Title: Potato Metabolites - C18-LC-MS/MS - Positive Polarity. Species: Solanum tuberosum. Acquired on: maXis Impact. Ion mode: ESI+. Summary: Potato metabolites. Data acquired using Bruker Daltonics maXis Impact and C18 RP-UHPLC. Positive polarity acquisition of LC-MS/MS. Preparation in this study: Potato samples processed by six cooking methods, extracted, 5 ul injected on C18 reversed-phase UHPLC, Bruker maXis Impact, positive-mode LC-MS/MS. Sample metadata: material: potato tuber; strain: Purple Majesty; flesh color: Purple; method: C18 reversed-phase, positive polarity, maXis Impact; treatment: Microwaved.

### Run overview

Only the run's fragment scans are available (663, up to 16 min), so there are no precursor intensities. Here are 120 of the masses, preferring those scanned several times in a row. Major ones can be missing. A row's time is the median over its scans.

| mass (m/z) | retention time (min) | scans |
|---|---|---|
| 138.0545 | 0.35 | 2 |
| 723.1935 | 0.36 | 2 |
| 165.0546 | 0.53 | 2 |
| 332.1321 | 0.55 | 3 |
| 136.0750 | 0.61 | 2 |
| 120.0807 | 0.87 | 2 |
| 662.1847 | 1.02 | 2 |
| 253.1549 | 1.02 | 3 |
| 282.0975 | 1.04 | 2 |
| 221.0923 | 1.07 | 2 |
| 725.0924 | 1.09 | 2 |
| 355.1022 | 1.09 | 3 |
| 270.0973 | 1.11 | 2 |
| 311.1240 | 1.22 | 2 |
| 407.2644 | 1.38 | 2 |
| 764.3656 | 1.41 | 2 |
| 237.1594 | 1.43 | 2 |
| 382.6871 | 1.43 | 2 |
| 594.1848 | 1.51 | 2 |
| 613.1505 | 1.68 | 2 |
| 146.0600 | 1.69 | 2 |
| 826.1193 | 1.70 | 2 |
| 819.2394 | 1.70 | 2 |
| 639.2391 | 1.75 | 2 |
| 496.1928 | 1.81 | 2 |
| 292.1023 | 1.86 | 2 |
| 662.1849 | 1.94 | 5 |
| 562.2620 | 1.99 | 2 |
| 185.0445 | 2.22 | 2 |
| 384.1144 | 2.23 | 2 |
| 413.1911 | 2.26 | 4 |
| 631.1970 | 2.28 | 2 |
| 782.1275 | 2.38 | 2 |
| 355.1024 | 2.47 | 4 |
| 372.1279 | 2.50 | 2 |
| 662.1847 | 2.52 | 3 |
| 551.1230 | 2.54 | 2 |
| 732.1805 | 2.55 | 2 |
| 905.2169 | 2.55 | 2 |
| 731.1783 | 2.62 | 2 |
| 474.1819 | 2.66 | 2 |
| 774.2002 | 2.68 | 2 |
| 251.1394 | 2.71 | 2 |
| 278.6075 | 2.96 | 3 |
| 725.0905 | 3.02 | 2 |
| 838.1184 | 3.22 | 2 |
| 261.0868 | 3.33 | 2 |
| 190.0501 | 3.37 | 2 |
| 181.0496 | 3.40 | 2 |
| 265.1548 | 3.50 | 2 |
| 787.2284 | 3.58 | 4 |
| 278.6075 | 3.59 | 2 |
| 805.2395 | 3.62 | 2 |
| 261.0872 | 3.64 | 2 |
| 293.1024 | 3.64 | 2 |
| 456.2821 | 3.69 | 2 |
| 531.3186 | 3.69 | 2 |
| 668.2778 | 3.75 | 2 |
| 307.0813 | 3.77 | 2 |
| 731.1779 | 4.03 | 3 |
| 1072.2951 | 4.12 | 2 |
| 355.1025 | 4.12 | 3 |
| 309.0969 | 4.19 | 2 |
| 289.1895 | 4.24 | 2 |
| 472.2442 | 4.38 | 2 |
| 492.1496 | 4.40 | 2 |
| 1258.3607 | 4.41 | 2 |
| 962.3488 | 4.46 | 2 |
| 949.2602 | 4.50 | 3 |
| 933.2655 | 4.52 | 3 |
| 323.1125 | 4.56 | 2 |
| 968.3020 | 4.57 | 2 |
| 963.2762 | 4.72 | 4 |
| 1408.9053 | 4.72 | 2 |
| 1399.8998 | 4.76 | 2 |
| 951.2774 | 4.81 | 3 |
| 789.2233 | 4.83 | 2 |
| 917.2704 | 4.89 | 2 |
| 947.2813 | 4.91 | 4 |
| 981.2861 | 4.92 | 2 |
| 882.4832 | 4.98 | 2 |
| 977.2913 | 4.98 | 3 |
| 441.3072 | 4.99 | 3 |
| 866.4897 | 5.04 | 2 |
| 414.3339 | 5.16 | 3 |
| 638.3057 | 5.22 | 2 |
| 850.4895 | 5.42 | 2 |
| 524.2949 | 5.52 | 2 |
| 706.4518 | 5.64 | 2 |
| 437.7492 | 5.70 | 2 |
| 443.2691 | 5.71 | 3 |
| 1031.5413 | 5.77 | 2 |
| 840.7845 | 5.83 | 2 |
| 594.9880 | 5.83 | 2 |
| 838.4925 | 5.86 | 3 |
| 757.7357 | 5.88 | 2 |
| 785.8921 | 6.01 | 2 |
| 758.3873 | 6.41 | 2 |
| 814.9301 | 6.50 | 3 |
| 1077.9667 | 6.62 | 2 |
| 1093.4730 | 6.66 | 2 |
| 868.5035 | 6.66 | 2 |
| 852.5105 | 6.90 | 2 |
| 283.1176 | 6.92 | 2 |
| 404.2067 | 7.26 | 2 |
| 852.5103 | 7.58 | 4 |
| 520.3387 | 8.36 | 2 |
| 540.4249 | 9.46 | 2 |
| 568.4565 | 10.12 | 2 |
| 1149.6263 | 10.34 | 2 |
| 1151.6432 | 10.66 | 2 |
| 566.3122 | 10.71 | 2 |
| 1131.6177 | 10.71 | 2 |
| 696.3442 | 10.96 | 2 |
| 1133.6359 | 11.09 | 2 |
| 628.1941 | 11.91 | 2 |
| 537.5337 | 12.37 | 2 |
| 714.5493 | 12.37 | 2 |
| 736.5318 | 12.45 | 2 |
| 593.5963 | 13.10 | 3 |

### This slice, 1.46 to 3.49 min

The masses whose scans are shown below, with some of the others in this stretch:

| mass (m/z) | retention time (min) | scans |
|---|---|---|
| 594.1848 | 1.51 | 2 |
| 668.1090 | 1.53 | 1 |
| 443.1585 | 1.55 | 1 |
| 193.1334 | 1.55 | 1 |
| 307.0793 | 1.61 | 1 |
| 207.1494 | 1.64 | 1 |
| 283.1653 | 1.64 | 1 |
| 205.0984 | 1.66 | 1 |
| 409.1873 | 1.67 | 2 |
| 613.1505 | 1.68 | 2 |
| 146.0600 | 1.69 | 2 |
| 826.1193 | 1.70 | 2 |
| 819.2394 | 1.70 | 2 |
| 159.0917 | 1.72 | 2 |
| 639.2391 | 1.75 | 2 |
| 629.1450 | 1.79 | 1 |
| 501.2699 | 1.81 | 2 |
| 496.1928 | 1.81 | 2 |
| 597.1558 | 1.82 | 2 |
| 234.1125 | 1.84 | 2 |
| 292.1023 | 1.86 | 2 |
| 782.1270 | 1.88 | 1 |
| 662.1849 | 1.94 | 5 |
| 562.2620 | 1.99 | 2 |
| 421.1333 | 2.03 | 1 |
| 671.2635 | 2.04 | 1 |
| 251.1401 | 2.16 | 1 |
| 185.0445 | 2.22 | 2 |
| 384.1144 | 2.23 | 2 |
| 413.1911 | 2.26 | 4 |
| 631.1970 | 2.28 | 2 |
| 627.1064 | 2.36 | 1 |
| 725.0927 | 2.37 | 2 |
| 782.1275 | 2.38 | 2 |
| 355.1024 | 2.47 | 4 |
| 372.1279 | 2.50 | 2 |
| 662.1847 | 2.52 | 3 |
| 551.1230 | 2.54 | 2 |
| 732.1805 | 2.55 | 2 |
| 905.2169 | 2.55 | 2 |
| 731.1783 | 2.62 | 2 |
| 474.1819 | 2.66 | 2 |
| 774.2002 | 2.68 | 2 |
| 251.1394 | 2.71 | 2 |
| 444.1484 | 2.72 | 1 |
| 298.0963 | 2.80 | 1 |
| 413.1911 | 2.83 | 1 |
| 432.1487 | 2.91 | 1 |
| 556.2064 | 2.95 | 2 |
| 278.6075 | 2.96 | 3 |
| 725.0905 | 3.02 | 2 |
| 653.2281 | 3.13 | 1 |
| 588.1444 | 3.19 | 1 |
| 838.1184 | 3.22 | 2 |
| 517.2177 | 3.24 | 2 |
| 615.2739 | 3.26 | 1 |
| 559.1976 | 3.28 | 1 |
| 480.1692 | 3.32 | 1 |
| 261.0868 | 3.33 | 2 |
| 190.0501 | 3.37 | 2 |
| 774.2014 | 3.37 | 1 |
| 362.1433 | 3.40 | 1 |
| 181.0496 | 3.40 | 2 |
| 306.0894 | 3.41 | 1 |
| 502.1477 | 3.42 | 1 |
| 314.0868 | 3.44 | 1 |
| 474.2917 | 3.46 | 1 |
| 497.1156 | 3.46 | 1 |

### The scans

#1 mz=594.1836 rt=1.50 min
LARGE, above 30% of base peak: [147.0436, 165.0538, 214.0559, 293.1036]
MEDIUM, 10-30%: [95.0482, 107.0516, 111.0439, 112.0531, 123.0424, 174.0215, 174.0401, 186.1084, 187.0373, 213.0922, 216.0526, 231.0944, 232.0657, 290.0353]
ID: Best ion formula, uncertain: C27H32NO14+. Estimated probability 0.56.
Possible structures for C27H31NO14 [M+H]+ (probability): Tinctormine, O=C1C=C(C(O)=C2NC(CO)C(O)C2O)C(O)(C2OC(CO)C(O)C(O)C2O)C(=O)C1=C(O)C=Cc1ccc(O)cc1 0.21; not listed 0.79
Annotated peaks: m/z 293.1036 C15H17O6+; m/z 290.0353 C6H12NO12+; m/z 232.0657 C5H14NO9+; m/z 214.0559 C5H12NO8+; m/z 213.0922 C14H13O2+; m/z 187.0373 C11H7O3+; m/z 174.0401 C6H8NO5+; m/z 165.0538 C9H9O3+; m/z 147.0436 C9H7O2+; m/z 111.0439 C6H7O2+; m/z 95.0482 C6H7O+

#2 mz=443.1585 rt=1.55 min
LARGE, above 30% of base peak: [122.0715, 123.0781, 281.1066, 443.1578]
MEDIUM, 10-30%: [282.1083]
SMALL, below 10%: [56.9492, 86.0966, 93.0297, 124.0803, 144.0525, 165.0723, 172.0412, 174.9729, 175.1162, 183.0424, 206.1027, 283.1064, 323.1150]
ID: Best ion formula, uncertain: C18H27N4O7S+. Estimated probability 0.67.
Possible structures for C18H26N4O7S [M+H]+ (probability): Cc1ncc(Cn2c(C)c(CCOC3OC(CO)C(O)C(O)C3O)sc2=O)c(N)n1 (in silico) 0.17; not listed 0.83
Annotated peaks: m/z 443.1578 C18H27N4O7S+ (precursor); m/z 281.1066 C12H17N4O2S+ (C6H10O5 lost); m/z 206.1027 C8H16NO5+; m/z 175.1162 C9H19OS+; m/z 165.0723 C10H13S+; m/z 122.0715 C6H8N3+; m/z 86.0966 C5H12N+

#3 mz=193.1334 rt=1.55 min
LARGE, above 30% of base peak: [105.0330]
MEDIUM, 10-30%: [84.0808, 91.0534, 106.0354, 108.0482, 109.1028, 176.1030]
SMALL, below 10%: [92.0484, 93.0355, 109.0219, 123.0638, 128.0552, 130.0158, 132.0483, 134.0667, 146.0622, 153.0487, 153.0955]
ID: Likely formula C11H16N2O ([M+H]+, ion C11H17N2O+). Estimated probability 0.93. Likely class: Benzene and substituted derivatives.
Annotated peaks: m/z 105.0330 C7H5O+ (C4H12N2 lost); m/z 92.0484 C6H6N+ (C5H11NO lost); m/z 91.0534 C7H7+ (C4H10N2O lost); m/z 84.0808 C5H10N+ (C6H7NO lost)

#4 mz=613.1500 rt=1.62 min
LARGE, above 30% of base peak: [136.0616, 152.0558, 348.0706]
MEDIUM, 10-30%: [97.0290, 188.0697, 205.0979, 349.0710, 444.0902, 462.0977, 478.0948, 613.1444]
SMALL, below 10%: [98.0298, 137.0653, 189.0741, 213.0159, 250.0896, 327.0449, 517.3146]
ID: Likely formula C20H25N10O11P ([M+H]+, ion C20H26N10O11P+). Estimated probability 0.74. Likely class: Purine nucleotides.
Possible structures for C20H25N10O11P [M+H]+ (probability): Nc1nc2c(ncn2C2OC(COP(=O)(O)OC3C(CO)OC(n4cnc5c(N)ncnc54)C3O)C(O)C2O)c(=O)[nH]1 0.19; Nc1nc2c(ncn2C2OC(CO)C(OP(=O)(O)OCC3OC(n4cnc5c(N)ncnc54)C(O)C3O)C2O)c(=O)[nH]1 0.18; Nc1nc2c(ncn2C2OC(CO)C(O)C2OP(=O)(O)OCC2OC(n3cnc4c(N)ncnc43)C(O)C2O)c(=O)[nH]1 0.10; Nc1ncc2ncn(C3OC(COP(=O)(O)OC4C(O)C(CO)OC4n4cnc5c(=O)[nH]c(N)nc54)C(O)C3O)c2n1 0.05; COC1OC(n2cnc3c(N)ncnc32)C(O)C1OP(=O)(O)OCC1OC(n2cnc3c(=O)[nH]c(N)nc32)C(O)C1O 0.04; not listed 0.44
Annotated peaks: m/z 613.1444 C20H26N10O11P+ (precursor); m/z 97.0290 C5H5O2+

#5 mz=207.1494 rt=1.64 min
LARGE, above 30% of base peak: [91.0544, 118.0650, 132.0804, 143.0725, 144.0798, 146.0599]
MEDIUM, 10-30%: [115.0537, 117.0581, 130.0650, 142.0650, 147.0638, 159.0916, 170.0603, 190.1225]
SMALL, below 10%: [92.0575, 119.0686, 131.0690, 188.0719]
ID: Likely formula C12H18N2O ([M+H]+, ion C12H19N2O+). Estimated probability 0.99.
Annotated peaks: m/z 190.1225 C12H16NO+ (NH3 lost); m/z 159.0916 C10H11N2+; m/z 144.0798 C10H10N+; m/z 132.0804 C9H10N+ (C3H9NO lost); m/z 130.0650 C9H8N+; m/z 118.0650 C8H8N+ (C4H11NO lost); m/z 115.0537 C9H7+; m/z 91.0544 C7H7+ (C5H12N2O lost)

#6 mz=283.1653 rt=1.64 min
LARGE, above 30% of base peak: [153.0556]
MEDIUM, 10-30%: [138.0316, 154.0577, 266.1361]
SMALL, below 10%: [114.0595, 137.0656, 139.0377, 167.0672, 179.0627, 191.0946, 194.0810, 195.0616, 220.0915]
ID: Ranked ion formulas (unconfirmed): C14H23N2O4+ 0.80. If right, neutral C14H22N2O4, [M+H]+. Assuming C14H23N2O4+: assigned ions: 194.0810 C10H12NO3+, 153.0556 C8H9O3+.

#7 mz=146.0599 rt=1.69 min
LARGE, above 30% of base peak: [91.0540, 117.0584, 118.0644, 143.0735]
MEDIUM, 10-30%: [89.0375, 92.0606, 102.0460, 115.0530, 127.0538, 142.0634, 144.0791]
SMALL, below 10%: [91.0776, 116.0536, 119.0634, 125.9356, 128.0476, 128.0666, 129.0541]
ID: The ion is C9H8NO+. Estimated probability 1.00. Likely class: Indoles and derivatives. May be an in-source fragment.
Annotated peaks: m/z 118.0644 C8H8N+ (CO lost); m/z 91.0540 C7H7+ (C2HNO lost); m/z 89.0375 C7H5+ (C2H3NO lost)

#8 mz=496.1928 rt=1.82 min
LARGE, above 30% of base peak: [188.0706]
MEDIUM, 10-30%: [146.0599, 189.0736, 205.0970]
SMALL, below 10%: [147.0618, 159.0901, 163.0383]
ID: The ion is C22H30N3O10+. Estimated probability 0.91. Likely class: Carboxylic acids and derivatives.
Annotated peaks: m/z 205.0970 C11H13N2O2+; m/z 188.0706 C11H10NO2+; m/z 163.0383 C9H7O3+; m/z 146.0599 C9H8NO+

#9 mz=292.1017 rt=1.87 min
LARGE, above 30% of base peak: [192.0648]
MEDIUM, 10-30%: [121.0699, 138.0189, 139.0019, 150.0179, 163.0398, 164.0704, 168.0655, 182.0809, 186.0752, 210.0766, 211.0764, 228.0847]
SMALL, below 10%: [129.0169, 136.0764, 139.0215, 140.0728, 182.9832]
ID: Likely formula C11H17NO8 ([M+H]+, ion C11H18NO8+). Estimated probability 0.95. Likely class: Carboxylic acids and derivatives.
Possible structures for C11H17NO8 [M+H]+ (probability): CC(C)C(NC(=O)CC(O)(CC(=O)O)C(=O)O)C(=O)O (in silico) 0.10; CC(C)C(NC(=O)C(O)(CC(=O)O)CC(=O)O)C(=O)O (in silico) 0.08; not listed 0.82
Annotated peaks: m/z 228.0847 C10H14NO5+ (CH2O2 + H2O lost); m/z 210.0766 C10H12NO4+; m/z 192.0648 C10H10NO3+; m/z 186.0752 C8H12NO4+ (C3H6O4 lost); m/z 182.0809 C9H12NO3+ (C2H6O5 lost); m/z 168.0655 C8H10NO3+ (C3H8O5 lost); m/z 164.0704 C9H10NO2+; m/z 163.0398 C9H7O3+; m/z 150.0179 C7H4NO3+; m/z 138.0189 C6H4NO3+; m/z 136.0764 C8H10NO+ (C3H8O7 lost); m/z 129.0169 C5H5O4+ (C6H13NO4 lost)

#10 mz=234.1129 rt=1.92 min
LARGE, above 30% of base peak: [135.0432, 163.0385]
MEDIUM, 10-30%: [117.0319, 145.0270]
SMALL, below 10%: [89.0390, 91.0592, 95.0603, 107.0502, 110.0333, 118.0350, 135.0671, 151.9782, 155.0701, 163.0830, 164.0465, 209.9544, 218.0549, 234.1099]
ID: The ion is C13H16NO3+. Estimated probability 1.00. Likely class: Cinnamic acids and derivatives.
Annotated peaks: m/z 234.1099 C13H16NO3+ (precursor); m/z 163.0385 C9H7O3+ (C4H9N lost); m/z 155.0701 C8H11O3+ (C5H5N lost); m/z 145.0270 C9H5O2+ (C4H11NO lost); m/z 135.0432 C8H7O2+ (C5H9NO lost); m/z 107.0502 C7H7O+ (C6H9NO2 lost); m/z 89.0390 C7H5+ (C6H11NO3 lost)

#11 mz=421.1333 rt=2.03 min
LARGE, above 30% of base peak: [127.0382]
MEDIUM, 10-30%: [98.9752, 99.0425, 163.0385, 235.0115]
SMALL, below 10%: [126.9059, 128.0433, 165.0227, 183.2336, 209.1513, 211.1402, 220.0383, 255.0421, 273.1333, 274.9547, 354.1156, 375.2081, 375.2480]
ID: Likely formula C17H24O12 ([M+H]+, ion C17H25O12+). This scan alone may not settle the call. Estimated probability 0.81.
Possible structures for C17H24O12 [M+H]+ (probability): Cc1oc(=O)ccc1OC1OC(COC2OCC(O)(CO)C2O)C(O)C(O)C1O 0.12; Cc1occc(=O)c1OC1OC(COC2OCC(O)(CO)C2O)C(O)C(O)C1O 0.06; not listed 0.82
Annotated peaks: m/z 273.1333 C13H21O6+ (C4H4O6 lost); m/z 163.0385 C9H7O3+; m/z 127.0382 C6H7O3+

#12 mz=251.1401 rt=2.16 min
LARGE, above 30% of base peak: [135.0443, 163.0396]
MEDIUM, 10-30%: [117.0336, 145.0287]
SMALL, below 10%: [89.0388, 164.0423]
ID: Likely Caffeoyl putrescin, NCCCCNC(=O)C=Cc1ccc(O)c(O)c1 (C13H18N2O3, [M+H]+). Estimated probability 0.88. Likely class: Cinnamic acids and derivatives.
Possible structures for C13H18N2O3 [M+H]+ (probability): Caffeoyl putrescin, NCCCCNC(=O)C=Cc1ccc(O)c(O)c1 0.88; not listed 0.12
Annotated peaks: m/z 163.0396 C9H7O3+ caffeoyl acylium; m/z 135.0443 C8H7O2+ (C5H12N2O lost); m/z 117.0336 C8H5O+ (C5H14N2O2 lost); m/z 89.0388 C7H5+ (C6H14N2O3 lost)

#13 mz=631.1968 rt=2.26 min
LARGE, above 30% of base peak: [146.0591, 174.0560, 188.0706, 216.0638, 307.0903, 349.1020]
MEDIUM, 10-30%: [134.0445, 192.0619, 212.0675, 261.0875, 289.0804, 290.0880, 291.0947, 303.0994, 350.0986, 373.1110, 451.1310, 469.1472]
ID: Likely formula C26H34N2O16 ([M+H]+, ion C26H35N2O16+). Estimated probability 0.94.
Possible structures for C26H34N2O16 [M+H]+ (probability): O=C(O)CC(NC(=O)CC1C(=O)N(C2OC(CO)C(OC3OC(CO)C(O)C(O)C3O)C(O)C2O)c2ccccc21)C(=O)O 0.10; O=C(O)CC(NC(=O)Cc1cn(C2OC(CO)C(O)C(O)C2OC2OC(CO)C(O)C(O)C2O)c2cccc(O)c12)C(=O)O (in silico) 0.03; not listed 0.87
Annotated peaks: m/z 349.1020 C16H17N2O7+; m/z 307.0903 C14H15N2O6+; m/z 290.0880 C11H16NO8+; m/z 289.0804 C14H13N2O5+; m/z 261.0875 C13H13N2O4+; m/z 216.0638 C12H10NO3+; m/z 188.0706 C11H10NO2+; m/z 174.0560 C10H8NO2+; m/z 146.0591 C9H8NO+; m/z 134.0445 C4H8NO4+

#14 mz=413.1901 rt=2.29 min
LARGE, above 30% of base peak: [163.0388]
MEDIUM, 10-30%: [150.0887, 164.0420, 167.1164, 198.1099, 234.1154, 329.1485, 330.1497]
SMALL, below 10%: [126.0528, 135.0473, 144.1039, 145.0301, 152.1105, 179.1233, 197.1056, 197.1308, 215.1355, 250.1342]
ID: Likely formula C19H28N2O8 ([M+H]+, ion C19H29N2O8+). Estimated probability 0.91. Likely class: Cinnamic acids and derivatives.
Possible structures for C19H28N2O8 [M+H]+ (probability): O=C(C=Cc1ccc(O)c(O)c1)NCCCCNCC(=O)C(O)C(O)C(O)CO (in silico) 0.18; not listed 0.82
Annotated peaks: m/z 329.1485 C18H21N2O4+; m/z 197.1308 C15H17+; m/z 197.1056 C13H13N2+; m/z 167.1164 C9H15N2O+; m/z 163.0388 C9H7O3+

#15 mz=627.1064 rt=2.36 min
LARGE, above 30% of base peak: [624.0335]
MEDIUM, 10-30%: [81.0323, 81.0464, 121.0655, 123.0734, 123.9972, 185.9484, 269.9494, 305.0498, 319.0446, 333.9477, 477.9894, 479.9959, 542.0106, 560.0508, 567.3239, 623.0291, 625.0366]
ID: Low-mass fragments fit 121.0655 C8H9O+.

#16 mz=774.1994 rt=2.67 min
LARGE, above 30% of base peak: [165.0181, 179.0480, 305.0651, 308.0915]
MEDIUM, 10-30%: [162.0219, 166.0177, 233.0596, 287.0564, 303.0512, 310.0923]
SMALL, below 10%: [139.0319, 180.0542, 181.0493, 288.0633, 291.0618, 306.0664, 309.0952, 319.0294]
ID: Likely formula C31H39N3O18S ([M+H]+, ion C31H40N3O18S+). Estimated probability 0.90. Likely class: Carboxylic acids and derivatives.
Annotated peaks: m/z 310.0923 C14H16NO7+; m/z 291.0618 C13H11N2O6+; m/z 181.0493 C9H9O4+; m/z 166.0177 C4H8NO4S+; m/z 165.0181 C8H5O4+; m/z 162.0219 C5H8NO3S+; m/z 139.0319 C6H7N2S+

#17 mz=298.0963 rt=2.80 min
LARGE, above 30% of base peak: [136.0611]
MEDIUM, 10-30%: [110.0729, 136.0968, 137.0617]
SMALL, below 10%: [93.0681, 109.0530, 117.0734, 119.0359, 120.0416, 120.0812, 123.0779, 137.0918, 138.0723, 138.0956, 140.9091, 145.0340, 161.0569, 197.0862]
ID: Likely formula C11H15N5O3S ([M+H]+, ion C11H16N5O3S+). Estimated probability 0.84. Likely class: 5'-deoxyribonucleosides.
Possible structures for C11H15N5O3S [M+H]+ (probability): 5'-methylthioadenosine, CSCC1OC(n2cnc3c(N)ncnc32)C(O)C1O 0.10; CSC1C(O)C(CO)OC1n1cnc2c(N)ncnc21 0.08; CC1(n2cnc3c(N)ncnc32)OC(CO)C(O)C1S 0.04; not listed 0.78
Annotated peaks: m/z 197.0862 C8H13N4S+ (C3H3NO3 lost); m/z 136.0611 C5H6N5+ (C6H10O3S lost); m/z 120.0812 C8H10N+ (C3H6N4O3S lost); m/z 119.0359 C5H3N4+ (C6H13NO3S lost); m/z 117.0734 C6H13S+ (C5H3N5O3 lost)

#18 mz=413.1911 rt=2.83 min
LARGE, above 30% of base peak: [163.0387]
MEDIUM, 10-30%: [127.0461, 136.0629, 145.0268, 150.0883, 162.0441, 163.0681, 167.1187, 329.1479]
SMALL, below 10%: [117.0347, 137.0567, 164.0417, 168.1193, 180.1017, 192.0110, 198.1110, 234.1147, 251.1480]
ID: Likely formula C19H28N2O8 ([M+H]+, ion C19H29N2O8+). This scan alone may not settle the call. Estimated probability 0.84.
Possible structures for C19H28N2O8 [M+H]+ (probability): O=C(C=Cc1ccc(O)c(O)c1)NCCCCNCC(=O)C(O)C(O)C(O)CO (in silico) 0.13; not listed 0.87
Annotated peaks: m/z 329.1479 C18H21N2O4+; m/z 251.1480 C11H23O6+ (C8H6N2O2 lost); m/z 198.1110 C10H16NO3+; m/z 180.1017 C10H14NO2+; m/z 167.1187 C9H15N2O+; m/z 163.0387 C9H7O3+; m/z 137.0567 C3H9N2O4+; m/z 117.0347 C8H5O+

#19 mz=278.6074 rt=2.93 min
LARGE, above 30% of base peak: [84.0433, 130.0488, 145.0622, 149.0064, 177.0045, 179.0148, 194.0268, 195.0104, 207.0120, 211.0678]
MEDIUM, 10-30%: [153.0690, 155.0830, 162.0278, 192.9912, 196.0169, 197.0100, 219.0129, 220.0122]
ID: No confident match or formula.

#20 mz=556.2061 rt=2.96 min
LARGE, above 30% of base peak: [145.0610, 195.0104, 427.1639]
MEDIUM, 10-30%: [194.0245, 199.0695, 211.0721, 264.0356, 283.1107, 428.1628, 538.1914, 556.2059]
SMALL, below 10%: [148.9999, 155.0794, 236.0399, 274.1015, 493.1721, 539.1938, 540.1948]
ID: Likely formula C23H33N5O9S ([M+H]+, ion C23H34N5O9S+). Estimated probability 0.89. Likely class: Carboxylic acids and derivatives.
Annotated peaks: m/z 556.2059 C23H34N5O9S+ (precursor); m/z 493.1721 C22H29N4O7S+ (CH5NO2 lost); m/z 427.1639 C18H27N4O6S+ (C5H7NO3 lost); m/z 211.0721 C9H11N2O4+; m/z 195.0104 C9H7O3S+; m/z 145.0610 C5H9N2O3+

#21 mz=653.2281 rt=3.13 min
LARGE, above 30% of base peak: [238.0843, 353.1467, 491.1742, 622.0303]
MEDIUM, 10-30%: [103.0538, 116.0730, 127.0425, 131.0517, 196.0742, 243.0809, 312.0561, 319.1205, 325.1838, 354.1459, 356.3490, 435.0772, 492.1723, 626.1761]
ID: Mass differences fit C6H10O5 to 491.1742. Low-mass fragments fit 103.0538 C8H7+.

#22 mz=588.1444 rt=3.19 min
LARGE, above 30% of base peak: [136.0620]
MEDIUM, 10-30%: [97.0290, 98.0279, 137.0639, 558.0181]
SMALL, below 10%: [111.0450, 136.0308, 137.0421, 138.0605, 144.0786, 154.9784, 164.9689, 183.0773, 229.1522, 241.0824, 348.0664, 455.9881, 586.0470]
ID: Low-mass fragments fit 111.0450 C6H7O2+, 97.0290 C5H5O2+. Ranked ion formulas (unconfirmed): C28H25F3N3O6S+ 0.24.

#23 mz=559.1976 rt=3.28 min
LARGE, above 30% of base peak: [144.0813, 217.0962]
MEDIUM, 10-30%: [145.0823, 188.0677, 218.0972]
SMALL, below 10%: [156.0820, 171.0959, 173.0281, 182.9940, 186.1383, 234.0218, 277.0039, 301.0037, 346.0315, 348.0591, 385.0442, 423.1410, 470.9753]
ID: Low-mass fragments fit 156.0820 C11H10N+, 144.0813 C10H10N+.

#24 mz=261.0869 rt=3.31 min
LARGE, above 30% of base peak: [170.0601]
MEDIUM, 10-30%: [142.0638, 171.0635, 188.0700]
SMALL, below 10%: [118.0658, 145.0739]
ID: [M+H]+ of C13H12N2O4; best candidate, uncertain: O=C(O)C1Cc2c([nH]c3ccccc23)C(C(=O)O)N1. Estimated probability 0.59.
Possible structures for C13H12N2O4 [M+H]+ (probability): O=C(O)C1Cc2c([nH]c3ccccc23)C(C(=O)O)N1 0.59; not listed 0.41
Annotated peaks: m/z 188.0700 C11H10NO2+ (C2H3NO2 lost); m/z 170.0601 C11H8NO+ (C2H5NO3 lost); m/z 142.0638 C10H8N+ (C3H5NO4 lost); m/z 118.0658 C8H8N+ (C5H5NO4 lost)

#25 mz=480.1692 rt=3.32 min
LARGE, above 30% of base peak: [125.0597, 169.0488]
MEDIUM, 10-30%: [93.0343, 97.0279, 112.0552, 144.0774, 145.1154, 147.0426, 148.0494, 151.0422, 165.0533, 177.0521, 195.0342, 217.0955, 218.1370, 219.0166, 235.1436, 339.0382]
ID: Low-mass fragments fit 93.0343 C6H5O+. Ranked ion formulas (unconfirmed): C17H31NNaO13+ 0.16.

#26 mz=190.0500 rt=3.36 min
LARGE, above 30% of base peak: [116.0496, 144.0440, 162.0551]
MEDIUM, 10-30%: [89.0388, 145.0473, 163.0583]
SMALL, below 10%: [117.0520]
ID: Level 3: C10H7NO3 | [M+H]+ | Kynurenic acid or isomer | O=C(O)c1cc(O)c2ccccc2n1 Could also be 1-oxo-1,2-dihydroisoquinoline-3-carboxylic acid (O=C(O)c1cc2ccccc2c(=O)[nH]1). Belongs to Organoheterocyclic compounds > Quinolines and derivatives.
Annotated peaks: m/z 162.0551 C9H8NO2+ (CO lost); m/z 144.0440 C9H6NO+ (CH2O2 lost); m/z 116.0496 C8H6N+ (C2H2O3 lost); m/z 89.0388 C7H5+ (C3H3NO3 lost)

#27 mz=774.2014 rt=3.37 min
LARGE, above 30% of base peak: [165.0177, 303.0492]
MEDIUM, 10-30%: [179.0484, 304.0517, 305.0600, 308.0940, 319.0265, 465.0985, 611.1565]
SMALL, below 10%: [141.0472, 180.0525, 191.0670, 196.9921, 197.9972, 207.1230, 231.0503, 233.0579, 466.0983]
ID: Likely formula C31H39N3O18S ([M+H]+, ion C31H40N3O18S+). Estimated probability 0.84. Likely class: Carboxylic acids and derivatives. This scan alone may not settle the call.
Annotated peaks: m/z 231.0503 C9H11O7+; m/z 207.1230 C9H19O5+; m/z 197.9972 C6H4N3O3S+; m/z 191.0670 C6H11N2O5+; m/z 165.0177 C8H5O4+; m/z 141.0472 C6H9N2S+

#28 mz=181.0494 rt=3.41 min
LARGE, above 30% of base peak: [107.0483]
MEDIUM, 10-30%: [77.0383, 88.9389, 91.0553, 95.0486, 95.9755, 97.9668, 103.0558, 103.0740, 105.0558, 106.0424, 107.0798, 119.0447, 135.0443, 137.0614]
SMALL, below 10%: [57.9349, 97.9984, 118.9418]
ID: Likely formula C9H8O4 ([M+H]+, ion C9H9O4+). Estimated probability 0.82.
Annotated peaks: m/z 135.0443 C8H7O2+ (CH2O2 lost); m/z 107.0483 C7H7O+ (C2H2O3 lost); m/z 95.0486 C6H7O+ (C3H2O3 lost); m/z 91.0553 C7H7+ (C2H2O4 lost); m/z 77.0383 C6H5+ (C3H4O4 lost)

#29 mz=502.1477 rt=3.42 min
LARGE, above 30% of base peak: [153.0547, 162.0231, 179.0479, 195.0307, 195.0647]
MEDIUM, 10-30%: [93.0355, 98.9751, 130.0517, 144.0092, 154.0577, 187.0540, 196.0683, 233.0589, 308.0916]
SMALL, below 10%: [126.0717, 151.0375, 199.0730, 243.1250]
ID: Best ion formula, uncertain: C20H28N3O10S+. Estimated probability 0.53. Likely class: Carboxylic acids and derivatives.
Annotated peaks: m/z 199.0730 C5H15N2O4S+; m/z 195.0647 C10H11O4+; m/z 162.0231 C5H8NO3S+; m/z 153.0547 C8H9O3+; m/z 98.9751 H3O4S+

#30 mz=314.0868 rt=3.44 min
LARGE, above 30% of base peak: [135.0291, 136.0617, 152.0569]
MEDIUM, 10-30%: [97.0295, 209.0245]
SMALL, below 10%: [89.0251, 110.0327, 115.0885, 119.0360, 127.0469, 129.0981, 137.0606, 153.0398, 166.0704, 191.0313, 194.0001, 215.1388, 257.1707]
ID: Low-mass fragments fit 97.0295 C5H5O2+.

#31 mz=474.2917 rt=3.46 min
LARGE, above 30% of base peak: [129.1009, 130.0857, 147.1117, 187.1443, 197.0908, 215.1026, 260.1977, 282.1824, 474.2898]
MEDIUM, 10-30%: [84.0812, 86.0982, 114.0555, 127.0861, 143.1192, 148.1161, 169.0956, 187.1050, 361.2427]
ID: Likely formula C21H39N5O7 ([M+H]+, ion C21H40N5O7+). Estimated probability 0.97. Likely class: Carboxylic acids and derivatives.
Possible structures for C21H39N5O7 [M+H]+ (probability): CC(=O)NC(C)C(=O)NC(C(=O)NC(CC(C)C)C(=O)NC(CCCCN)C(=O)O)C(C)O (in silico) 0.13; not listed 0.87
Annotated peaks: m/z 474.2898 C21H40N5O7+ (precursor); m/z 361.2427 C16H33N4O5+ (C5H7NO2 lost); m/z 260.1977 C12H26N3O3+; m/z 215.1026 C9H15N2O4+; m/z 187.1443 C9H19N2O2+; m/z 147.1117 C6H15N2O2+; m/z 130.0857 C6H12NO2+; m/z 127.0861 C6H11N2O+; m/z 114.0555 C5H8NO2+; m/z 84.0812 C5H10N+

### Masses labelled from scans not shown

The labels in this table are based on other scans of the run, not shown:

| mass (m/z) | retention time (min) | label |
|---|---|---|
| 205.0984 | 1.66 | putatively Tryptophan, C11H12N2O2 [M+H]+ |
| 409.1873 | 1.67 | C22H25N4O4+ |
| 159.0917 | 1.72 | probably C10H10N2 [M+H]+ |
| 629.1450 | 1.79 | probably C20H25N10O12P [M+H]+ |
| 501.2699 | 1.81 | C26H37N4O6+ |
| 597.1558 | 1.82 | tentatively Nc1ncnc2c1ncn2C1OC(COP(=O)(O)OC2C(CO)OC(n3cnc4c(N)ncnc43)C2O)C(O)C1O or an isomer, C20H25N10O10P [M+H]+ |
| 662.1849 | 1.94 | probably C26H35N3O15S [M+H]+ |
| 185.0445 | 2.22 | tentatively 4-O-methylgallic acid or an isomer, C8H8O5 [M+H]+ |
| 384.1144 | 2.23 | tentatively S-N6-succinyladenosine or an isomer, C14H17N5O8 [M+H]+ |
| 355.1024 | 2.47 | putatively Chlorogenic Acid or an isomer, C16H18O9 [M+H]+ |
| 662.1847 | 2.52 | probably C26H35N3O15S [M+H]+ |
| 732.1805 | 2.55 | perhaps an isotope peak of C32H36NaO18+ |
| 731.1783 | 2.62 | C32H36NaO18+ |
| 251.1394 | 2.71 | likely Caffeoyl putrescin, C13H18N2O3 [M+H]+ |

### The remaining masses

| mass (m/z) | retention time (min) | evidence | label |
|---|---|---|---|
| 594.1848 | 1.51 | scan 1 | tentatively C27H32NO14+ |
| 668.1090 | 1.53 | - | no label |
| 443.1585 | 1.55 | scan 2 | tentatively C18H27N4O7S+ |
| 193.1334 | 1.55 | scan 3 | probably C11H16N2O [M+H]+ |
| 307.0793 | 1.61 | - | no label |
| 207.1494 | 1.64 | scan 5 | probably C12H18N2O [M+H]+ |
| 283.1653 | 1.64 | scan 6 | no label |
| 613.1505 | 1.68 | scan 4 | probably C20H25N10O11P [M+H]+ |
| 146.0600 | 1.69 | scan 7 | C9H8NO+ |
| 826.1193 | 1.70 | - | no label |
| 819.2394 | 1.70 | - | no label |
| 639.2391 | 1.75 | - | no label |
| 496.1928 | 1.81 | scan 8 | C22H30N3O10+ |
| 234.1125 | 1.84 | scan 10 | C13H16NO3+ |
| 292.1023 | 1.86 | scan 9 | probably C11H17NO8 [M+H]+ |
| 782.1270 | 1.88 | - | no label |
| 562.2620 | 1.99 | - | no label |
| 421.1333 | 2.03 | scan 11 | probably C17H24O12 [M+H]+ |
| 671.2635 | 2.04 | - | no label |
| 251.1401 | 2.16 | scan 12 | likely Caffeoyl putrescin, C13H18N2O3 [M+H]+ |
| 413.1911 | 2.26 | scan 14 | probably C19H28N2O8 [M+H]+ |
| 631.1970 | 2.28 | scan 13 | probably C26H34N2O16 [M+H]+ |
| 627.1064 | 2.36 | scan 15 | no label |
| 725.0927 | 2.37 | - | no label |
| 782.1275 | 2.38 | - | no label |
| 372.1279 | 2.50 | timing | probably [M+NH4]+ of the molecule that gives 355.1024 (putatively Chlorogenic Acid or an isomer) |
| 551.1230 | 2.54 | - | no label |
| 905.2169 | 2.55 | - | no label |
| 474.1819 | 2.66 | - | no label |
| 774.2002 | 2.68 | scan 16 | probably C31H39N3O18S [M+H]+ |
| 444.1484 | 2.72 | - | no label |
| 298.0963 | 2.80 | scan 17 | probably C11H15N5O3S [M+H]+ |
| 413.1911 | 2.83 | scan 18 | probably C19H28N2O8 [M+H]+ |
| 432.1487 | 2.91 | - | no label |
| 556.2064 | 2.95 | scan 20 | probably C23H33N5O9S [M+H]+ |
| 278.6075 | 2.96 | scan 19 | no label |
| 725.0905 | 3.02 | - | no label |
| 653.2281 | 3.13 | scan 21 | no label |
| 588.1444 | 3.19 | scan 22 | no label |
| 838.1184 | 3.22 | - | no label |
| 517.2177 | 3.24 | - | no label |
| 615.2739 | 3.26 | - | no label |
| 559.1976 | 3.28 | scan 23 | no label |
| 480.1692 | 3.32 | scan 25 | no label |
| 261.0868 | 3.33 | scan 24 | tentatively O=C(O)C1Cc2c([nH]c3ccccc23)C(C(=O)O)N1, C13H12N2O4 [M+H]+ |
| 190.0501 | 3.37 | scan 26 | tentatively Kynurenic acid or an isomer, C10H7NO3 [M+H]+ |
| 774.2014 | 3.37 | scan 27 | probably C31H39N3O18S [M+H]+ |
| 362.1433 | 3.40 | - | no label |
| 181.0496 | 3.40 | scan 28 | probably C9H8O4 [M+H]+ |
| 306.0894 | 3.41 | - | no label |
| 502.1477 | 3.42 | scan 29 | tentatively C20H28N3O10S+ |
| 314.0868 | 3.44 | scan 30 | no label |
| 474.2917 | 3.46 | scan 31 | probably C21H39N5O7 [M+H]+ |
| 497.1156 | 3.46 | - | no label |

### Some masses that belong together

- At 2.47 min, 2 masses probably come from one molecule, putatively Chlorogenic Acid or an isomer (C16H18O9): 355.1024 [M+H]+ and 372.1279 [M+NH4]+.